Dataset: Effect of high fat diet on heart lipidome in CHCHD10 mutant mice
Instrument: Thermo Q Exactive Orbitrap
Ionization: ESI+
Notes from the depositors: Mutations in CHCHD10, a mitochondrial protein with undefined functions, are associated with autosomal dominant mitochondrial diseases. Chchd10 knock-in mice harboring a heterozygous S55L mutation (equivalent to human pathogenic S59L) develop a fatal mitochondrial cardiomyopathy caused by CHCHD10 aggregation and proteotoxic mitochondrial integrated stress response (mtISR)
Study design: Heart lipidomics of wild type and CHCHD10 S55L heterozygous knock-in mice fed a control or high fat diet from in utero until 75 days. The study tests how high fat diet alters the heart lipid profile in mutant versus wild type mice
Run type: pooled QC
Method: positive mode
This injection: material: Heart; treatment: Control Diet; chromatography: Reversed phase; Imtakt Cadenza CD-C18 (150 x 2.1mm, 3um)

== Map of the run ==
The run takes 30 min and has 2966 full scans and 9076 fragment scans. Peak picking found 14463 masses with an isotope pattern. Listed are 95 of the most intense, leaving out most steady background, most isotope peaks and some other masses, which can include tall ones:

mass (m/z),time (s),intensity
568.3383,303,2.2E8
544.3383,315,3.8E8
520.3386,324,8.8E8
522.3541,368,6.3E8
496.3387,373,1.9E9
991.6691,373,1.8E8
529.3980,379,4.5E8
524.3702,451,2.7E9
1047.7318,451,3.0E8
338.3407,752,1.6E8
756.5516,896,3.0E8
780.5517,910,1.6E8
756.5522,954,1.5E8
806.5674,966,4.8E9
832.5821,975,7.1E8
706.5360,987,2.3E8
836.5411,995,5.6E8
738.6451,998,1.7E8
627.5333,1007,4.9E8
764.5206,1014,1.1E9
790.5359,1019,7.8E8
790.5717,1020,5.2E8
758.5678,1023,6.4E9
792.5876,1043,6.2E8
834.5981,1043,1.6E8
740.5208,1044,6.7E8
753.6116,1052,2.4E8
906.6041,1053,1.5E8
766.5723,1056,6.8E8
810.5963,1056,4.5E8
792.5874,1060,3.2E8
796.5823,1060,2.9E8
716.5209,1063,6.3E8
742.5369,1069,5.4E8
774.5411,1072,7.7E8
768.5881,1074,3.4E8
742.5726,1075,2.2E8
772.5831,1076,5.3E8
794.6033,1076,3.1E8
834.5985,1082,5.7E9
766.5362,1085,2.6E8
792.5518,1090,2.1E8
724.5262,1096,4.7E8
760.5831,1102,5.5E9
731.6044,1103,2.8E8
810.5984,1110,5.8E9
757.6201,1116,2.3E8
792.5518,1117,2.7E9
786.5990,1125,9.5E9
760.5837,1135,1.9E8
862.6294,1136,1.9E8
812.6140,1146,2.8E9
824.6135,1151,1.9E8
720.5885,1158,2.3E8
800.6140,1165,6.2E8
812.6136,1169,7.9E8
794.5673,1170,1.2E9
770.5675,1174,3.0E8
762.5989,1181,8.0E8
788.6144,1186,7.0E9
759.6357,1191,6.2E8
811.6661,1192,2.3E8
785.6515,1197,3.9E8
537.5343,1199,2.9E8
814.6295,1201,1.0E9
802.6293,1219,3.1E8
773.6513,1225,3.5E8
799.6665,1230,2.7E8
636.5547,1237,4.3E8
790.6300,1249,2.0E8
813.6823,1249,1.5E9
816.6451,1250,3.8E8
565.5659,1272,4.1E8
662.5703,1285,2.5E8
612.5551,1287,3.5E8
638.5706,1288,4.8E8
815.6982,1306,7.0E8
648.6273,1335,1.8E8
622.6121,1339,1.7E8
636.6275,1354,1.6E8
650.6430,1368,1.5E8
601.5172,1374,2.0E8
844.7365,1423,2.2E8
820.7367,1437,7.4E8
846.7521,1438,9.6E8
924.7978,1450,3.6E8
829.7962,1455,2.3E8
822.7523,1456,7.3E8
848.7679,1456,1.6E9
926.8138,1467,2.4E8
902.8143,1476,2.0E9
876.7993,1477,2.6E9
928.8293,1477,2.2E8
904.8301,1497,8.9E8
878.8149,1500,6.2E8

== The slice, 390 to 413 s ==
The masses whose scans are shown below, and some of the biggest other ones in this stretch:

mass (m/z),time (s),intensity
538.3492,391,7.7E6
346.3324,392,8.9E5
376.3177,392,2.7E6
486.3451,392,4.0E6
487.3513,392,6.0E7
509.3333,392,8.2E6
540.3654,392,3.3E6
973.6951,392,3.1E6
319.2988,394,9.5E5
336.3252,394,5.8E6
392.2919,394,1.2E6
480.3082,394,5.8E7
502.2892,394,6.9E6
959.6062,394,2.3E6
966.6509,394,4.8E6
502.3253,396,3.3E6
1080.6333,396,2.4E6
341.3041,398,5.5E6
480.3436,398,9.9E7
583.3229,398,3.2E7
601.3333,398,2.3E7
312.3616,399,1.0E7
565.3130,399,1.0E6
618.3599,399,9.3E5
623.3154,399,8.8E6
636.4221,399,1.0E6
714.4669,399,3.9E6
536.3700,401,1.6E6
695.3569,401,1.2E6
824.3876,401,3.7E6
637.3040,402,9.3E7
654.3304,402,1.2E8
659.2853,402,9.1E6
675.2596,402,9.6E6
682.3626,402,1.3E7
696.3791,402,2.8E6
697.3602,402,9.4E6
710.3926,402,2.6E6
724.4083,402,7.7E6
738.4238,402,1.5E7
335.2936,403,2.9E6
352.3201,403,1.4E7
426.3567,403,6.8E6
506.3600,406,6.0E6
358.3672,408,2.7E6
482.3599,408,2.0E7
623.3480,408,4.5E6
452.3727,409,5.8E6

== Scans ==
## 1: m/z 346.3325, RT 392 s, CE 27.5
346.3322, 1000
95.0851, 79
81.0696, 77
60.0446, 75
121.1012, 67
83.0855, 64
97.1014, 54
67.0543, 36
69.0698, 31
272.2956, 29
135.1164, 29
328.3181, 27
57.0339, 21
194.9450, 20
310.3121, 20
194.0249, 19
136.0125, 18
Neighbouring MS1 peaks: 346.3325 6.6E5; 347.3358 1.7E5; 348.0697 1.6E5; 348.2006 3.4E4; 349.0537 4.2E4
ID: Mass differences fit 2 H2O to 310.3121. Small ions: 135.1164 C10H15+, 121.1012 C9H13+, 97.1014 C7H13+, 95.0851 C7H11+, 83.0855 C6H11+, 81.0696 C6H9+, 69.0698 C5H9+, 67.0543 C5H7+, 60.0446 C2H6NO+, 57.0339 C3H5O+.

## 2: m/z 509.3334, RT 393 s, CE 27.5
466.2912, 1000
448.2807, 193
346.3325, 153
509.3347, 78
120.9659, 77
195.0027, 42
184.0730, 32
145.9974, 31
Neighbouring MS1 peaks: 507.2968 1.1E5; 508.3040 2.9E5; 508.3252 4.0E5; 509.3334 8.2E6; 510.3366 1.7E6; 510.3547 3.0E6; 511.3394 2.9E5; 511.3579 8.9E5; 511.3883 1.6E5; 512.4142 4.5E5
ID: No confident match or formula.

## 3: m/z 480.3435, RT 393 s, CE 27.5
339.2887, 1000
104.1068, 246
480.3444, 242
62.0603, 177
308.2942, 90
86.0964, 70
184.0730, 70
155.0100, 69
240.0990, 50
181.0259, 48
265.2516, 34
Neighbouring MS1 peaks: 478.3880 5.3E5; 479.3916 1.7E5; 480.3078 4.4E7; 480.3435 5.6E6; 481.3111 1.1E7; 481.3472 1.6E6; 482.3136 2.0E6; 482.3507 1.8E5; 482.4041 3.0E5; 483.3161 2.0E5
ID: Probably LPC O-16:1, C24H50NO6P, as [M+H]+. The spectrum may be mixed.
Peak assignments:
- m/z 480.3444 C24H51NO6P+ (precursor)
- m/z 339.2887 C21H39O3+
- m/z 308.2942 C20H38NO+
- m/z 240.0990 C8H19NO5P+
- m/z 181.0259 C5H10O5P+
- m/z 155.0100 C3H8O5P+
- m/z 104.1068 C5H14NO+
- m/z 86.0964 C5H12N+
- m/z 62.0603 C2H8NO+

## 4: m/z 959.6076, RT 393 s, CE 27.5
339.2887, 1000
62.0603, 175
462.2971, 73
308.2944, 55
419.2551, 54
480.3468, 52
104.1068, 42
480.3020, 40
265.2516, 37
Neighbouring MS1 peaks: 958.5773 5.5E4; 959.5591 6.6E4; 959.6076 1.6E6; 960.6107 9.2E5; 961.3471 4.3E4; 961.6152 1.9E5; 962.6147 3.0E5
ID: Composition C46H93N2O14P2+; not identified further. Likely class: Glycerophospholipids.
Peak assignments:
- m/z 480.3468 C31H46NO3+
- m/z 462.2971 C23H45NO6P+
- m/z 419.2551 C21H40O6P+
- m/z 339.2887 C21H39O3+
- m/z 308.2944 C20H38NO+
- m/z 104.1068 C5H14NO+
- m/z 62.0603 C2H8NO+

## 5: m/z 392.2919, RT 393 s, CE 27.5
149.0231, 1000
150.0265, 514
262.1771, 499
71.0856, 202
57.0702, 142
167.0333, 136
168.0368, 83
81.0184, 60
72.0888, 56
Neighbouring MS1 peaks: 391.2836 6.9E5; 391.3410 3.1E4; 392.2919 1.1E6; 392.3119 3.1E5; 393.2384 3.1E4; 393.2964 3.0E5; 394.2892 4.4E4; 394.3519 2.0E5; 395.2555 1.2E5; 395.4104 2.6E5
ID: Small ions: 71.0856 C5H11+, 57.0702 C4H9+.

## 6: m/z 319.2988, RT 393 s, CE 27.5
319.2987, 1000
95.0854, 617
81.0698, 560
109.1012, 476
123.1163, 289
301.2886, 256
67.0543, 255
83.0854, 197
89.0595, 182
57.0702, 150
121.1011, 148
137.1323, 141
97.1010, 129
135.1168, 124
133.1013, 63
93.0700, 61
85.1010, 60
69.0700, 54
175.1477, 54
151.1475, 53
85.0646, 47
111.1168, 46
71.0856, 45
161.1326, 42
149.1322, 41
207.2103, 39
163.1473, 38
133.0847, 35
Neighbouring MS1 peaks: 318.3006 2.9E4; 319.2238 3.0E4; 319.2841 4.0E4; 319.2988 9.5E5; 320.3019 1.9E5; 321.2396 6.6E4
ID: Composition C22H39O+; not identified further. Likely class: Fatty Acyls.
Peak assignments:
- m/z 319.2987 C22H39O+ (precursor)
- m/z 301.2886 C22H37+ loss of H2O
- m/z 207.2103 C15H27+ loss of C7H12O
- m/z 175.1477 C13H19+ loss of C9H20O
- m/z 163.1473 C12H19+ loss of C10H20O
- m/z 161.1326 C12H17+ loss of C10H22O
- m/z 151.1475 C11H19+ loss of C11H20O
- m/z 149.1322 C11H17+ loss of C11H22O
- m/z 137.1323 C10H17+ loss of C12H22O
- m/z 135.1168 C10H15+ loss of C12H24O
- m/z 133.1013 C10H13+ loss of C12H26O
- m/z 123.1163 C9H15+ loss of C13H24O
- m/z 121.1011 C9H13+ loss of C13H26O
- m/z 111.1168 C8H15+
- m/z 109.1012 C8H13+
- m/z 97.1010 C7H13+
- m/z 95.0854 C7H11+
- m/z 93.0700 C7H9+
- m/z 85.1010 C6H13+
- m/z 85.0646 C5H9O+
- m/z 83.0854 C6H11+
- m/z 81.0698 C6H9+
- m/z 71.0856 C5H11+
- m/z 69.0700 C5H9+
- m/z 67.0543 C5H7+
- m/z 57.0702 C4H9+

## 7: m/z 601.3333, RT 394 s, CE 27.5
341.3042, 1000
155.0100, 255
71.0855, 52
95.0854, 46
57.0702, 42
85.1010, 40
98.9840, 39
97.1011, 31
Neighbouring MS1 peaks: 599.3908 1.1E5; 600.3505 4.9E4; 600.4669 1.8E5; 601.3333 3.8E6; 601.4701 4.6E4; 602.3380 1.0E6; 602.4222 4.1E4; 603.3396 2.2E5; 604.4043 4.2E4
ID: Probably LPI 18:0, C27H53O12P, as [M+H]+.
Peak assignments:
- m/z 341.3042 C21H41O3+
- m/z 155.0100 C3H8O5P+
- m/z 95.0854 C7H11+
- m/z 71.0855 C5H11+
- m/z 57.0702 C4H9+

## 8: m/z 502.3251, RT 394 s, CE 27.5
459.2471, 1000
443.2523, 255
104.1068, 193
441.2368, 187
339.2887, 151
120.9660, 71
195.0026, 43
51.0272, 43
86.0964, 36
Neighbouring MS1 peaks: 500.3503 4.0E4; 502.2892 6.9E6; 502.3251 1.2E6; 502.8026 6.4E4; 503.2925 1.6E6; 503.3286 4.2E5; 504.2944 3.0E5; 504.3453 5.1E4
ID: Elutes with scan 3, and the two masses fit one molecule, C24H50NO6P, as [M+H]+ there and [M+Na]+ here. So this ion is probably C24H50NNaO6P+.

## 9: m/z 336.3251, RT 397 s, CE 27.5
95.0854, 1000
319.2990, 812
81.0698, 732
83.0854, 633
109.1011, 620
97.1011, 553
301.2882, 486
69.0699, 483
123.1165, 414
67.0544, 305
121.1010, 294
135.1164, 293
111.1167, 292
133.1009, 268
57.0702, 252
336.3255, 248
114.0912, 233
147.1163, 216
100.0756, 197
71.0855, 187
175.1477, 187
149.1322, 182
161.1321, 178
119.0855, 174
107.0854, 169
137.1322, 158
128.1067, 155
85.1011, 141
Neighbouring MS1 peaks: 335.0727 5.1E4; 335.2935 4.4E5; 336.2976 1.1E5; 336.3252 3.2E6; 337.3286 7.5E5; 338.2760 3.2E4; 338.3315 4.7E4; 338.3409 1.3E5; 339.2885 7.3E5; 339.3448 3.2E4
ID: C22H42NO+; most likely C22H41NO as [M+H]+. No structure assigned.
Peak assignments:
- m/z 336.3255 C22H42NO+ (precursor)
- m/z 319.2990 C22H39O+ loss of NH3
- m/z 301.2882 C22H37+ loss of H2O + NH3
- m/z 175.1477 C13H19+
- m/z 161.1321 C12H17+
- m/z 149.1322 C11H17+ loss of C11H25NO
- m/z 147.1163 C11H15+
- m/z 137.1322 C10H17+ loss of C12H25NO
- m/z 135.1164 C10H15+
- m/z 133.1009 C10H13+
- m/z 128.1067 C7H14NO+
- m/z 123.1165 C9H15+
- m/z 121.1010 C9H13+
- m/z 119.0855 C9H11+
- m/z 114.0912 C6H12NO+
- m/z 111.1167 C8H15+
- m/z 109.1011 C8H13+
- m/z 107.0854 C8H11+
- m/z 100.0756 C5H10NO+
- m/z 97.1011 C7H13+
- m/z 95.0854 C7H11+
- m/z 85.1011 C6H13+
- m/z 83.0854 C6H11+
- m/z 81.0698 C6H9+
- m/z 71.0855 C5H11+
- m/z 69.0699 C5H9+
- m/z 67.0544 C5H7+
- m/z 57.0702 C4H9+

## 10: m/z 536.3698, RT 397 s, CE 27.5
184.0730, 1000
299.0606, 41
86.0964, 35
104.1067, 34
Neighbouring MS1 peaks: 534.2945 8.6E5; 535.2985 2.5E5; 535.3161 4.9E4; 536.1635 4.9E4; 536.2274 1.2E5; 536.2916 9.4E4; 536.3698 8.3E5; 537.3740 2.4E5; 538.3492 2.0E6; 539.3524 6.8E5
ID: lysophosphatidylcholine; LPC 19:1; C27H54NO7P; [M+H]+.

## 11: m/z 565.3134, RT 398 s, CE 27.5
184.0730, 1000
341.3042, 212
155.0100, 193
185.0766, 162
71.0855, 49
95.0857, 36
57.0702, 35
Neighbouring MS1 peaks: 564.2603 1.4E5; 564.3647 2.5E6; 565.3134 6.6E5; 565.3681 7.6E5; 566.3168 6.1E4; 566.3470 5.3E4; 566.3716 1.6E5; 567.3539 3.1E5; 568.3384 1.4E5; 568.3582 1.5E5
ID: Formula candidates: C33H42N4NaO3+ 0.10. The spectrum may be mixed.

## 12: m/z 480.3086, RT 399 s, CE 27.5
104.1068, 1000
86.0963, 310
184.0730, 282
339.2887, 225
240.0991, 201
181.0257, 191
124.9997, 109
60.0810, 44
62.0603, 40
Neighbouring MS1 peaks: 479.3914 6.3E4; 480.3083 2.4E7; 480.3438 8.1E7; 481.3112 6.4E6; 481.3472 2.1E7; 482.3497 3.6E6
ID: Composition C23H47NO7P+; not identified further. Likely class: Glycerophospholipids. A better scan would help confirm this. The spectrum may be mixed.
Peak assignments:
- m/z 339.2887 C21H39O3+ loss of C2H8NO4P
- m/z 240.0991 C8H19NO5P+
- m/z 181.0257 C5H10O5P+
- m/z 124.9997 C2H6O4P+
- m/z 104.1068 C5H14NO+
- m/z 86.0963 C5H12N+
- m/z 60.0810 C3H10N+

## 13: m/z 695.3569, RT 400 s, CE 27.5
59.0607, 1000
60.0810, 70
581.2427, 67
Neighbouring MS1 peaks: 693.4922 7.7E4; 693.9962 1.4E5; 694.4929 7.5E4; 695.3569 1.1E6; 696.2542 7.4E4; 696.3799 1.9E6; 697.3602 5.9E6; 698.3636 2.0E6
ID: Tentative composition C35H57N2O8P2+. This ion alone may not settle the call.
Peak assignments:
- m/z 581.2427 C29H43O8P2+ loss of C6H14N2
- m/z 60.0810 C3H10N+
- m/z 59.0607 C2H7N2+

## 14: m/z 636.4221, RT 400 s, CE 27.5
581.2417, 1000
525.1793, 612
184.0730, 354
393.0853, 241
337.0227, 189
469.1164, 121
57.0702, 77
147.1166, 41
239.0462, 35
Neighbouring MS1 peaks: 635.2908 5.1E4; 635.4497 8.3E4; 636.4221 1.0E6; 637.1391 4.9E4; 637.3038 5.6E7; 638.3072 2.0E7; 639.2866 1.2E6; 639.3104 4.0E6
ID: Composition C32H63NO9P+; not identified further. A better scan would help confirm this. Much of the strong signal is not assigned to this ion.

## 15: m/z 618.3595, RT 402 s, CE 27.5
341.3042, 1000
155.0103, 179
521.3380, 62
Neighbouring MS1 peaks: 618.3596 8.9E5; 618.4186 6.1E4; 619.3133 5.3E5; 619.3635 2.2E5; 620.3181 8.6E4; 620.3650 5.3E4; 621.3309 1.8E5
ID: Appears at about the same time as scan 7, and the two masses fit one molecule, C27H53O12P, as [M+H]+ there and [M+NH4]+ here. Tentatively the lipid LPI 18:0 (C27H53O12P, [M+NH4]+).
Peak assignments:
- m/z 341.3042 C21H41O3+
- m/z 155.0103 C3H8O5P+

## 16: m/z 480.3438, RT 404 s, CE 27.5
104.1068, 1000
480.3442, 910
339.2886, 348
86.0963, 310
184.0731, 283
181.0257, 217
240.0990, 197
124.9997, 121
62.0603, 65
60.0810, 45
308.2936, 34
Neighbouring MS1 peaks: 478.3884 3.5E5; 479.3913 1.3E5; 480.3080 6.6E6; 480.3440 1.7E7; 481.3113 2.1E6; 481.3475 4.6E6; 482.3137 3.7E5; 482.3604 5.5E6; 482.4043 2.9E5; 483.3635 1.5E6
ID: C24H51NO6P+; most likely C24H50NO6P as [M+H]+. No structure assigned. Likely class: Glycerophospholipids.
Peak assignments:
- m/z 480.3442 C24H51NO6P+ (precursor)
- m/z 339.2886 C21H39O3+
- m/z 240.0990 C8H19NO5P+
- m/z 181.0257 C5H10O5P+
- m/z 124.9997 C2H6O4P+
- m/z 104.1068 C5H14NO+
- m/z 86.0963 C5H12N+
- m/z 62.0603 C2H8NO+
- m/z 60.0810 C3H10N+

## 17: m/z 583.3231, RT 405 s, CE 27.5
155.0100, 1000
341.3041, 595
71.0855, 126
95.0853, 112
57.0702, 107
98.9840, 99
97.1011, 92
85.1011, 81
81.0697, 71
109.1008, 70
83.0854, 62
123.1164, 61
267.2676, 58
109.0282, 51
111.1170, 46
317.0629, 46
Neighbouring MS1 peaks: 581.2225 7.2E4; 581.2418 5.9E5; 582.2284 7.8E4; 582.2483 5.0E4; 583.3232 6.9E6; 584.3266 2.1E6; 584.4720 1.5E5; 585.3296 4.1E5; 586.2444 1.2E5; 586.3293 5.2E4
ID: Tentatively the lipid LPI 18:0 (C27H53O12P, [M+H-H2O]+).
Peak assignments:
- m/z 341.3041 C21H41O3+
- m/z 317.0629 C9H18O10P+
- m/z 267.2676 C18H35O+
- m/z 155.0100 C3H8O5P+
- m/z 123.1164 C9H15+
- m/z 111.1170 C8H15+
- m/z 109.1008 C8H13+
- m/z 109.0282 C6H5O2+
- m/z 98.9840 H4O4P+
- m/z 97.1011 C7H13+
- m/z 95.0853 C7H11+
- m/z 85.1011 C6H13+
- m/z 83.0854 C6H11+
- m/z 81.0697 C6H9+
- m/z 71.0855 C5H11+
- m/z 57.0702 C4H9+

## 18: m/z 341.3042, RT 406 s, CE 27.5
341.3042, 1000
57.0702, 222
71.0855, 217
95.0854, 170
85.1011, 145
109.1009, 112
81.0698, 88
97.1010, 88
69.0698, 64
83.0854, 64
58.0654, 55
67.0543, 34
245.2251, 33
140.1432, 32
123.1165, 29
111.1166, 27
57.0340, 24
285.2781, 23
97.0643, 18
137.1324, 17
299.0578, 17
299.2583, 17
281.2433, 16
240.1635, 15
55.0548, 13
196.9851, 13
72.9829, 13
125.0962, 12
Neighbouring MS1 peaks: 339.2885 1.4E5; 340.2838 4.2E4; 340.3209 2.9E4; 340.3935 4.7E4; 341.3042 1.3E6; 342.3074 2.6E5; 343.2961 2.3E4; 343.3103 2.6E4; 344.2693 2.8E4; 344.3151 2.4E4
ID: Composition C21H41O3+; not identified further. Likely class: Glycerolipids. May be an in-source fragment.
Peak assignments:
- m/z 341.3042 C21H41O3+ (precursor)
- m/z 299.2583 C18H35O3+ loss of C3H6
- m/z 285.2781 C18H37O2+ loss of C3H4O
- m/z 245.2251 C18H29+
- m/z 137.1324 C10H17+
- m/z 125.0962 C8H13O+
- m/z 123.1165 C9H15+
- m/z 111.1166 C8H15+
- m/z 109.1009 C8H13+
- m/z 97.1010 C7H13+
- m/z 97.0643 C6H9O+
- m/z 95.0854 C7H11+
- m/z 85.1011 C6H13+
- m/z 83.0854 C6H11+
- m/z 81.0698 C6H9+
- m/z 71.0855 C5H11+
- m/z 69.0698 C5H9+
- m/z 67.0543 C5H7+
- m/z 57.0702 C4H9+
- m/z 57.0340 C3H5O+
- m/z 55.0548 C4H7+

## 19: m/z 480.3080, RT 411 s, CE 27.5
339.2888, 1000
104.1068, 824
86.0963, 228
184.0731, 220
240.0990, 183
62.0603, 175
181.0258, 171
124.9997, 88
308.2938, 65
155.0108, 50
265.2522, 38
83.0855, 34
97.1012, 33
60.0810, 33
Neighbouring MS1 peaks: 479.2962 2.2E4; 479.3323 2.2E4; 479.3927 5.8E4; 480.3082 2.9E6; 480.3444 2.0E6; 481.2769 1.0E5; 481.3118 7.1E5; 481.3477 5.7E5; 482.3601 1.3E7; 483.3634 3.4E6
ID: Composition C23H47NO7P+; not identified further. Likely class: Glycerophospholipids.
Peak assignments:
- m/z 339.2888 C21H39O3+ loss of C2H8NO4P
- m/z 308.2938 C20H38NO+ loss of C3H9O6P
- m/z 240.0990 C8H19NO5P+
- m/z 181.0258 C5H10O5P+
- m/z 155.0108 C3H8O5P+
- m/z 124.9997 C2H6O4P+
- m/z 104.1068 C5H14NO+
- m/z 86.0963 C5H12N+
- m/z 62.0603 C2H8NO+

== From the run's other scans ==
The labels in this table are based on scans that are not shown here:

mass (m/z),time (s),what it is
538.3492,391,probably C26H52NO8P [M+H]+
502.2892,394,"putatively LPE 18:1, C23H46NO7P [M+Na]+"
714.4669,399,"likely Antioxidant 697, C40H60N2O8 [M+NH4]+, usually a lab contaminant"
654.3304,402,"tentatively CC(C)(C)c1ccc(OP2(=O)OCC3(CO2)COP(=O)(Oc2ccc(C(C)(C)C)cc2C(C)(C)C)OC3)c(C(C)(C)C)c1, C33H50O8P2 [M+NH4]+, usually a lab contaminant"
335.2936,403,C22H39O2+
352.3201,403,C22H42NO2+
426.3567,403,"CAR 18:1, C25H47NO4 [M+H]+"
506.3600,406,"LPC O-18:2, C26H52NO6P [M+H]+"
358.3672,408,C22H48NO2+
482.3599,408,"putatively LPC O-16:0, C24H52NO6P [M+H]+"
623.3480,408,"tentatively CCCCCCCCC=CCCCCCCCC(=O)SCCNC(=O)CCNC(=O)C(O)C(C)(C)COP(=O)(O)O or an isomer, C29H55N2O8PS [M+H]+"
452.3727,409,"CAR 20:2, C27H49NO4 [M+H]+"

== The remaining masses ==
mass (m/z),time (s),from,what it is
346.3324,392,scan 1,unlabelled
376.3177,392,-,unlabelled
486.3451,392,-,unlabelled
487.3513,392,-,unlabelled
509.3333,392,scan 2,unlabelled
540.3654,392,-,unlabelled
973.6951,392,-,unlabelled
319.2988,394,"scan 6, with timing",probably [M+H-NH3]+ of the molecule that gives 336.3252 (C22H41NO)
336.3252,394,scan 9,probably C22H41NO [M+H]+
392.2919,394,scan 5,unlabelled
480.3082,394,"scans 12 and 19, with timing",probably [M+H]+ of the molecule that gives 502.2892 (putatively LPE 18:1)
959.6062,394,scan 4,C46H93N2O14P2+
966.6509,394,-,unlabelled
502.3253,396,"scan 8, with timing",probably [M+Na]+ of the molecule that gives 480.3436 (likely LPC O-16:1)
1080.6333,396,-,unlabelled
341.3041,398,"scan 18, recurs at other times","C21H41O3+ (perhaps background, or a peak's tail)"
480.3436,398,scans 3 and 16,"likely LPC O-16:1, C24H50NO6P [M+H]+ (the spectrum may be mixed)"
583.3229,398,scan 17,"tentatively LPI 18:0, C27H53O12P [M+H-H2O]+"
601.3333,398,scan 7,"likely LPI 18:0, C27H53O12P [M+H]+"
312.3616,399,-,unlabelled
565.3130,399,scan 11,unlabelled
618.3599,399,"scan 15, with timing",probably [M+NH4]+ of the molecule that gives 601.3333 (likely LPI 18:0)
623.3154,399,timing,probably [M+Na]+ of the molecule that gives 601.3333 (likely LPI 18:0)
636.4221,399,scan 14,probably C32H63NO9P+ (the spectrum may be mixed)
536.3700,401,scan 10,"LPC 19:1, C27H54NO7P [M+H]+"
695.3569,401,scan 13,tentatively C35H57N2O8P2+
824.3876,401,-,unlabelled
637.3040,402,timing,"probably [M+H]+ of the molecule that gives 654.3304 (C33H50O8P2), usually a lab contaminant"
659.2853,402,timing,"probably [M+Na]+ of the molecule that gives 654.3304 (C33H50O8P2), usually a lab contaminant"
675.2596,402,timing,"probably [M+K]+ of the molecule that gives 654.3304 (C33H50O8P2), usually a lab contaminant"
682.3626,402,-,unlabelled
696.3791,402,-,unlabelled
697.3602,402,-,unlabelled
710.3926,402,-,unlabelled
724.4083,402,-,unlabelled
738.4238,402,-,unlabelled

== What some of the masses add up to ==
- At 394 s, 2 masses probably come from one molecule, putatively LPE 18:1 (C23H46NO7P): 502.2892 [M+Na]+ and 480.3082 [M+H]+.
- At 394 s, 2 masses probably come from one molecule, C22H41NO: 336.3252 [M+H]+ and 319.2988 [M+H-NH3]+.
- At 398 s, 2 masses probably come from one molecule, likely LPC O-16:1 (C24H50NO6P): 480.3436 [M+H]+ and 502.3253 [M+Na]+.
- At 398 s, 3 masses probably come from one molecule, likely LPI 18:0 (C27H53O12P): 601.3333 [M+H]+, 623.3154 [M+Na]+ and 618.3599 [M+NH4]+.
- At 402 s, 4 masses probably come from one molecule, tentatively CC(C)(C)c1ccc(OP2(=O)OCC3(CO2)COP(=O)(Oc2ccc(C(C)(C)C)cc2C(C)(C)C)OC3)c(C(C)(C)C)c1 (C33H50O8P2), usually a lab contaminant: 654.3304 [M+NH4]+, 637.3040 [M+H]+, 659.2853 [M+Na]+ and 675.2596 [M+K]+.